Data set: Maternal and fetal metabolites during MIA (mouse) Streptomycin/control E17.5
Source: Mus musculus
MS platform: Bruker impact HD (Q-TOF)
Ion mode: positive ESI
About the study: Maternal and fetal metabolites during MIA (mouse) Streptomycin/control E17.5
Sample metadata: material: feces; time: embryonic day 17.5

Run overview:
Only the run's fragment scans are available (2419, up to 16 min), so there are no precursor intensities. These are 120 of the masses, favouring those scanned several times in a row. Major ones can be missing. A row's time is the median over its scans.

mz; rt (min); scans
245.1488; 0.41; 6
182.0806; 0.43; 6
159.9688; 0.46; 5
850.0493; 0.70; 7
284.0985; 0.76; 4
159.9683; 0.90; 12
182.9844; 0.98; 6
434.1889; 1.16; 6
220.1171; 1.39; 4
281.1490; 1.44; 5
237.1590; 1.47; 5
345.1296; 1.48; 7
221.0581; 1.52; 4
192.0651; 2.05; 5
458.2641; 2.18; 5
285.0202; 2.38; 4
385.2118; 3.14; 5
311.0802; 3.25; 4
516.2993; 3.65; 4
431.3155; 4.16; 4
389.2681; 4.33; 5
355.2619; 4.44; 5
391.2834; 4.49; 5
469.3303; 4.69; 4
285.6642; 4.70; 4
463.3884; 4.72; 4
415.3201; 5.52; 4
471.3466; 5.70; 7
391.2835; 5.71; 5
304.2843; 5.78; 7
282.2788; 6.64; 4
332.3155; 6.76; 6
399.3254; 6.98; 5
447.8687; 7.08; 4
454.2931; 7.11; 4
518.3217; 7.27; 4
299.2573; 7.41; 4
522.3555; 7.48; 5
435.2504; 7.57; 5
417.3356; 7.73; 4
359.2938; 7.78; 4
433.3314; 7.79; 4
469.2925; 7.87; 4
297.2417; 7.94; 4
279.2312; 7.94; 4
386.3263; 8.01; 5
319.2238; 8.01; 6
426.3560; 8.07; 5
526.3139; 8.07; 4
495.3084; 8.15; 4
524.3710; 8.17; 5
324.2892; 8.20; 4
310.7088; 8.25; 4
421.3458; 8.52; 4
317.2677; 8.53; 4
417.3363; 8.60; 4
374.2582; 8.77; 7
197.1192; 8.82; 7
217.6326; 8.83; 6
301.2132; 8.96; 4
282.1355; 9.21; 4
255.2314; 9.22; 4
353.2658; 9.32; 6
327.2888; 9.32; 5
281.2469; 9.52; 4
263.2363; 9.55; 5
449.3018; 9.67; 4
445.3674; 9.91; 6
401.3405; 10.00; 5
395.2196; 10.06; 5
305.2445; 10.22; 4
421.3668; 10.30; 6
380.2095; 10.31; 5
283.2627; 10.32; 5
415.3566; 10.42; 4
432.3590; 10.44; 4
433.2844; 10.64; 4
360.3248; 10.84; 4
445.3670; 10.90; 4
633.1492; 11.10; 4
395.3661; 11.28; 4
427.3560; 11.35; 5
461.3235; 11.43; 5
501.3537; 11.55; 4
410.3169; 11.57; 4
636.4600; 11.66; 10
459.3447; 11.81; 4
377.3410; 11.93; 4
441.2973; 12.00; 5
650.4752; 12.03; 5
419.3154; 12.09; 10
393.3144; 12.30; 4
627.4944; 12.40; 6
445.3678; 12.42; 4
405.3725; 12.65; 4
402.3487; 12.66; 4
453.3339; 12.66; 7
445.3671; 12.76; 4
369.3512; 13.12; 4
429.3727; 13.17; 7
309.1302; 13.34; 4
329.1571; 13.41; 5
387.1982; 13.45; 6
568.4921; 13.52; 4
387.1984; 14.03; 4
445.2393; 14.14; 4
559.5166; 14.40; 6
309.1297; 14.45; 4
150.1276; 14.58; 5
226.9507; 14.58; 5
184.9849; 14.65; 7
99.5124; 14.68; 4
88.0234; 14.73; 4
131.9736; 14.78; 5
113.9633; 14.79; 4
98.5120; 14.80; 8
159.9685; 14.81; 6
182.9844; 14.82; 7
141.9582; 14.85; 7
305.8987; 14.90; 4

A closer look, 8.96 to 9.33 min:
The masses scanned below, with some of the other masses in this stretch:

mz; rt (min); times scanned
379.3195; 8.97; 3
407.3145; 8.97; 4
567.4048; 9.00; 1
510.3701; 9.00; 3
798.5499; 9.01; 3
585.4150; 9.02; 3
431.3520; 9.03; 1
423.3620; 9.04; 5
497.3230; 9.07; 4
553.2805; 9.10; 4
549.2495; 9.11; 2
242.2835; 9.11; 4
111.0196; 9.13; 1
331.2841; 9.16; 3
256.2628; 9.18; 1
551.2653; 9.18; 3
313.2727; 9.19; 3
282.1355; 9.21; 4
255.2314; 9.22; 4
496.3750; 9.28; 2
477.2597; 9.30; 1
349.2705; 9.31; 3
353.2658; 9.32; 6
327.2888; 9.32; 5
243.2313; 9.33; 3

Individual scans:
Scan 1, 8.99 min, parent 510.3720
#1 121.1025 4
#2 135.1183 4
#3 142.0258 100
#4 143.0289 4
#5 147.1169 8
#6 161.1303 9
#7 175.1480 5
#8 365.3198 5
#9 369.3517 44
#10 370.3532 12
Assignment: Likely CC(C)CCCC(C)C1CCC2C3CC=C4CC(OP(=O)(O)OCCN)CCC4(C)C3CCC12C or a close isomer (C29H52NO4P, [M+H]+). Confidence 0.76. Likely class: Steroids and steroid derivatives.
Peak assignments:
- 142.0258: C2H9NO4P+
- 147.1169: C11H15+
- 175.1480: C13H19+
- 365.3198: C27H41+
- 369.3517: C27H45+ loss of C2H8NO4P
Structure candidates for C29H52NO4P [M+H]+, most likely first:
- CC(C)CCCC(C)C1CCC2C3CC=C4CC(OP(=O)(O)OCCN)CCC4(C)C3CCC12C 0.35
- not listed 0.65

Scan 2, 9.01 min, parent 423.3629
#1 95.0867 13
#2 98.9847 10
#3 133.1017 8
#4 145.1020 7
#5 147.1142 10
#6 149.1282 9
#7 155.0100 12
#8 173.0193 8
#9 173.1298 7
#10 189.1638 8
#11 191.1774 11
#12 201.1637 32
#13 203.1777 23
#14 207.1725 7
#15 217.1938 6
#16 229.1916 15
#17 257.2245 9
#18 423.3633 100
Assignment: Best ion formula, uncertain: C30H47O+. This scan alone may not settle the call.

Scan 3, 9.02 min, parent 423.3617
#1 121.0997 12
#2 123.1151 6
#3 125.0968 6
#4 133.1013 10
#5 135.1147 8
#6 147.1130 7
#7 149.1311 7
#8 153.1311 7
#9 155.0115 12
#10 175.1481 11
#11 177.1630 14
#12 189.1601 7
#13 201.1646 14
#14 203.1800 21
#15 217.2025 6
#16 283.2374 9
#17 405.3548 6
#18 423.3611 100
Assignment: Ion formula C30H47O+; adduct and structure open.

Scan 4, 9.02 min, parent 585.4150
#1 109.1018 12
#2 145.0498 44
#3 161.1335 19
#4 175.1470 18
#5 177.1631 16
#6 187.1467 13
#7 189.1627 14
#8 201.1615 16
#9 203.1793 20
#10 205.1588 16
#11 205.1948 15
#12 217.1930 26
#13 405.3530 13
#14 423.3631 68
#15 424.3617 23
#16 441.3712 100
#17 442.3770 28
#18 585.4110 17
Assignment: Best ion formula, uncertain: C36H57O6+. Confidence 0.86.
Peak assignments:
- 109.1018: C8H13+
- 145.0498: C6H9O4+
- 175.1470: C13H19+
- 177.1631: C13H21+
- 187.1467: C14H19+
- 189.1627: C14H21+
- 203.1793: C15H23+
- 205.1588: C14H21O+
- 205.1948: C15H25+
- 441.3712: C30H49O2+ loss of C6H8O4
- 585.4110: C36H57O6+ (precursor)

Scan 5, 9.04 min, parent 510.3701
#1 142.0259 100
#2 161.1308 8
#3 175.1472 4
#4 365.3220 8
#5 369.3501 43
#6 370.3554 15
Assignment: Neutral losses: C2H8NO4P to 369.3501. No confident formula. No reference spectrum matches.

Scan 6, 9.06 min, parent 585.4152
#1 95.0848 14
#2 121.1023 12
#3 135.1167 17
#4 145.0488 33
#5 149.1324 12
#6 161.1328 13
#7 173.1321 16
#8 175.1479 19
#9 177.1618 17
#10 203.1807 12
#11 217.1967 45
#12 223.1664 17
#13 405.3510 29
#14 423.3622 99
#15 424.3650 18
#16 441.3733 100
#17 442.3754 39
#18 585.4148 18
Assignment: Best ion formula, uncertain: C36H57O6+.

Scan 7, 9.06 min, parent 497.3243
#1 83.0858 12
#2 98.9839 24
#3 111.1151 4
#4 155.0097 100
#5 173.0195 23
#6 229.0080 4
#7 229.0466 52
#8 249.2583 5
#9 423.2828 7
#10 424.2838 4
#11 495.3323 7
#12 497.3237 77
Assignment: Likely the lipid LPG O-18:1 (C24H49O8P, [M+H]+). Confidence 0.88.
Peak assignments:
- 83.0858: C6H11+
- 98.9839: H4O4P+
- 155.0097: C3H8O5P+
- 229.0466: C6H14O7P+
- 497.3237: C24H50O8P+ (precursor)

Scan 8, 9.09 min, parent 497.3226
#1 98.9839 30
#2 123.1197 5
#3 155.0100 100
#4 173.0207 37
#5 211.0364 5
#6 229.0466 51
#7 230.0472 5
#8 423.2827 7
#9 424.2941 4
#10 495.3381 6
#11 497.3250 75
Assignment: Likely the lipid LPG O-18:1 (C24H49O8P, [M+H]+). Confidence 0.89.
Peak assignments:
- 98.9839: H4O4P+
- 155.0100: C3H8O5P+
- 173.0207: C3H10O6P+
- 211.0364: C6H12O6P+
- 229.0466: C6H14O7P+
- 497.3250: C24H50O8P+ (precursor)

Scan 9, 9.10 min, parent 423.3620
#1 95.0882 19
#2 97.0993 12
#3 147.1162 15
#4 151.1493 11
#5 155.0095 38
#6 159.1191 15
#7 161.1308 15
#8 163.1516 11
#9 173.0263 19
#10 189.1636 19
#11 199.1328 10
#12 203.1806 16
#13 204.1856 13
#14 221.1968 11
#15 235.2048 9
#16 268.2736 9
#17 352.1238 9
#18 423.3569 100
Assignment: Low-mass fragments fit 147.1162 C11H15+. No confident formula. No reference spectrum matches.

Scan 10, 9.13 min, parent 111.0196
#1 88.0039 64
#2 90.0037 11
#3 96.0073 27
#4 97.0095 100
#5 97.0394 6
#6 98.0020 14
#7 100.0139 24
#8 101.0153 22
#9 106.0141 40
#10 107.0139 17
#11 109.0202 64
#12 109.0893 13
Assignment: Low-mass fragments fit 96.0073 C4H2NO2+. No confident formula. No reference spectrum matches.

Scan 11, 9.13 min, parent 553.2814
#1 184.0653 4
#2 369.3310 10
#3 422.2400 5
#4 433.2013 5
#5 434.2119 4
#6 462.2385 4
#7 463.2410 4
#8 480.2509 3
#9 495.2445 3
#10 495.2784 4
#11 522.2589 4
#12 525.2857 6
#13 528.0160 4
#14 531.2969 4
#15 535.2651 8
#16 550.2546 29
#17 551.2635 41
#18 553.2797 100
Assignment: Neutral losses: CO to 525.2857. No confident formula. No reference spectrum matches.

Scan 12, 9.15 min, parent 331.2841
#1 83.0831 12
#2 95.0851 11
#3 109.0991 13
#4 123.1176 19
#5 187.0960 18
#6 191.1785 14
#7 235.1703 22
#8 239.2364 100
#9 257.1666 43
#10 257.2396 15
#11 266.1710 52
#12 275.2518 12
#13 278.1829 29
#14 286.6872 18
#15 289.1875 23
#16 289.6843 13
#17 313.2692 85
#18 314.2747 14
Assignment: Ion formula C19H39O4+; adduct and structure open. Much of the strong signal is not assigned to this ion.

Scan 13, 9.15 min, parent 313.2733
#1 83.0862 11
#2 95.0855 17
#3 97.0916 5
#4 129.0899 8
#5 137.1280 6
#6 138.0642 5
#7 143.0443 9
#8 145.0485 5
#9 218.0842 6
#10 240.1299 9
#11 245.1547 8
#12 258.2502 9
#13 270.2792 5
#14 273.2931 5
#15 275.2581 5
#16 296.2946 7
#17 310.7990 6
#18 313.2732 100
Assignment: Best ion formula, uncertain: C19H37O3+.

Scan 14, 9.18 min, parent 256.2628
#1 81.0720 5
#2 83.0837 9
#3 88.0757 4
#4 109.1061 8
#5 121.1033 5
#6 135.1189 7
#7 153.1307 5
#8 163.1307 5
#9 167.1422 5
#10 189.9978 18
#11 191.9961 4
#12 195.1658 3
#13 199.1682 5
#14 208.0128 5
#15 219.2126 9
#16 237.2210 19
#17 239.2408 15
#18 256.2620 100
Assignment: Best ion formula, uncertain: C16H34NO+.

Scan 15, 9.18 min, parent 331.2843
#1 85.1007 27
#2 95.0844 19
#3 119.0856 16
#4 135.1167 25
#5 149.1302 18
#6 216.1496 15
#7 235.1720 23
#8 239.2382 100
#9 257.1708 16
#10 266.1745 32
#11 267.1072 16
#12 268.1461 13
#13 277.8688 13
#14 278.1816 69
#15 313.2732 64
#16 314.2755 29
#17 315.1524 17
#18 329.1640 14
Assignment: Best ion formula, uncertain: C19H39O4+. Much of the strong signal is not assigned to this ion.

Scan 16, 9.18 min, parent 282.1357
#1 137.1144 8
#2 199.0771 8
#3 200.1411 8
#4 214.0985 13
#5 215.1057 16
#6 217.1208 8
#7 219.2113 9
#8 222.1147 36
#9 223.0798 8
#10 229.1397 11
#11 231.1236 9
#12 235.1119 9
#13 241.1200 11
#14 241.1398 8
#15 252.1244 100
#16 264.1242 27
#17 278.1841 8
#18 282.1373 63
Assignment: Neutral losses: H2O to 264.1242, CH2O to 252.1244, C2H4O2 to 222.1147. Candidate ion formulas, none certain: C13H21N3O2P+ 0.11. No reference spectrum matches.

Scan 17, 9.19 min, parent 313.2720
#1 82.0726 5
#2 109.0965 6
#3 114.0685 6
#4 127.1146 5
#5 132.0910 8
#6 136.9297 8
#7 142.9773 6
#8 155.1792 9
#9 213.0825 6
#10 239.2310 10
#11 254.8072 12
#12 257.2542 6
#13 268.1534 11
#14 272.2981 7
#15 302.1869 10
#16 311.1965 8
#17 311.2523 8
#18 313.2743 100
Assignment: Best ion formula, uncertain: C19H37O3+. This scan alone may not settle the call.

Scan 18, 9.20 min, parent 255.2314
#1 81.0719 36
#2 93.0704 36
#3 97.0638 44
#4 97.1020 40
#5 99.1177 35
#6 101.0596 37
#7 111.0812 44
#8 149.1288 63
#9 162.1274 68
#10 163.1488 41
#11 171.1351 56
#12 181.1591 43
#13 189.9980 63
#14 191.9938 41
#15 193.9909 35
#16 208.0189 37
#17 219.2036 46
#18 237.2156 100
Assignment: Ion formula C16H31O2+; adduct and structure open. Much of the strong signal is not assigned to this ion.

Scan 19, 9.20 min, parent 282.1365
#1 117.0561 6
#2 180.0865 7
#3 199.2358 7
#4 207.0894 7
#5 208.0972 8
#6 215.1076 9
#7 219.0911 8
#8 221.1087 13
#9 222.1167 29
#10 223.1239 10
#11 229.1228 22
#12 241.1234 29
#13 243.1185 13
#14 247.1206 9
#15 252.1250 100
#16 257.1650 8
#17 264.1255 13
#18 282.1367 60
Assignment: Neutral losses: H2O to 264.1255, CH2O to 252.1250. Candidate ion formulas, none certain: C14H21ClN3O+ 0.25; C11H24NO5S+ 0.09. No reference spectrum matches.

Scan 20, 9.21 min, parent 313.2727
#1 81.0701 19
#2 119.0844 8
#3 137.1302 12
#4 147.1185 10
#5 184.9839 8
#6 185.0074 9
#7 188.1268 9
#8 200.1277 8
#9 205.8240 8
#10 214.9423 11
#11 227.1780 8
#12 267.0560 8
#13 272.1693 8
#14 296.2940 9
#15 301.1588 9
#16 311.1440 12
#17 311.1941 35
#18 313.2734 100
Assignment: Ion formula C19H37O3+; adduct and structure open. This scan alone may not settle the call.

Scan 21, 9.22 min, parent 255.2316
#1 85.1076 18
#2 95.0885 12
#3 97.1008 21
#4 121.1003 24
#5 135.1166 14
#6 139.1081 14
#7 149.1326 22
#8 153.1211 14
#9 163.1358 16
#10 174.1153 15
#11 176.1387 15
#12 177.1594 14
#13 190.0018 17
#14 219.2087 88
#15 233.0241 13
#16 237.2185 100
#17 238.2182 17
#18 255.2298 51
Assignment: Ion formula C16H31O2+; adduct and structure open.

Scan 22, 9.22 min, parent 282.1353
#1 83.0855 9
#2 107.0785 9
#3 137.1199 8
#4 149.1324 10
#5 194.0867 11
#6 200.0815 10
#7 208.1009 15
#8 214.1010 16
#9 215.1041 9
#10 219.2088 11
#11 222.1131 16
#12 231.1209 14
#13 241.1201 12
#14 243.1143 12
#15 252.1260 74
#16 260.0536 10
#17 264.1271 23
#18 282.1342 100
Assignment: Neutral losses: C2H4O2 to 222.1131. Low-mass fragments fit 149.1324 C11H17+, 83.0855 C6H11+. No confident formula. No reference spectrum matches.

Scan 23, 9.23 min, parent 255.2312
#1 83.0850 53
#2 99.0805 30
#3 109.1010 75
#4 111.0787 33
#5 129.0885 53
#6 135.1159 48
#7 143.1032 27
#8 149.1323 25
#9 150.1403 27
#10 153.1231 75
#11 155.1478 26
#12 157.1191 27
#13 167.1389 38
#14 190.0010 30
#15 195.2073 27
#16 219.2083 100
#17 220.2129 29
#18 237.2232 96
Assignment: Ion formula C16H31O2+; adduct and structure open.

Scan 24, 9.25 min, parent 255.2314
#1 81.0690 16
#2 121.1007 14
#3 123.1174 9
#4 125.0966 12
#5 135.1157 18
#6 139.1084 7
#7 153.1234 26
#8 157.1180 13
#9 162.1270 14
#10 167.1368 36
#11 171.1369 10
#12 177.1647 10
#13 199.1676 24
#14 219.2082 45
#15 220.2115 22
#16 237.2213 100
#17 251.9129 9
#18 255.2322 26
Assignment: Ion formula C16H31O2+; adduct and structure open.

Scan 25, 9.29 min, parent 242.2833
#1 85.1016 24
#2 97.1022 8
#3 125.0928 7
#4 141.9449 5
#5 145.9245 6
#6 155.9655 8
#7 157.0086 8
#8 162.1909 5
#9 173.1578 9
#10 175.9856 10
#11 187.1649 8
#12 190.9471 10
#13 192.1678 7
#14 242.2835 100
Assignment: Ion formula C16H36N+; adduct and structure open.

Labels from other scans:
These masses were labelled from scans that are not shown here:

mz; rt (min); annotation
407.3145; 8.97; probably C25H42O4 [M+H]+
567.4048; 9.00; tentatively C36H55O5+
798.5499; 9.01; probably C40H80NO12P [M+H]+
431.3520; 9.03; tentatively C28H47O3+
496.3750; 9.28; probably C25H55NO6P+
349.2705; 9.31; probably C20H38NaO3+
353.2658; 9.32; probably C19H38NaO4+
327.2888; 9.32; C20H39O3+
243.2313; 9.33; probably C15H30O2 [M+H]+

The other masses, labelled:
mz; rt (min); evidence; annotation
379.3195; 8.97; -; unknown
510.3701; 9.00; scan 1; likely CC(C)CCCC(C)C1CCC2C3CC=C4CC(OP(=O)(O)OCCN)CCC4(C)C3CCC12C or an isomer, C29H52NO4P [M+H]+
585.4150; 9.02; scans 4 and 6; tentatively C36H57O6+
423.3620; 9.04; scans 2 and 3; tentatively C30H47O+
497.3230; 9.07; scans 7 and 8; likely LPG O-18:1, C24H49O8P [M+H]+
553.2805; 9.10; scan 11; unknown
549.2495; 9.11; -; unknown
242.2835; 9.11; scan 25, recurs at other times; probably C16H36N+ (perhaps background, or a peak's tail)
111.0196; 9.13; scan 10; unknown
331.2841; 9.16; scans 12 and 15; probably C19H39O4+ (the spectrum may be mixed)
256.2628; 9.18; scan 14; tentatively C16H34NO+
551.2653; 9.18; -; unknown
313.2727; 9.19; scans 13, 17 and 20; tentatively C19H37O3+
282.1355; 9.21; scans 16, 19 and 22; unknown
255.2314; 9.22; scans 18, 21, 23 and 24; probably C16H31O2+ (the spectrum may be mixed)
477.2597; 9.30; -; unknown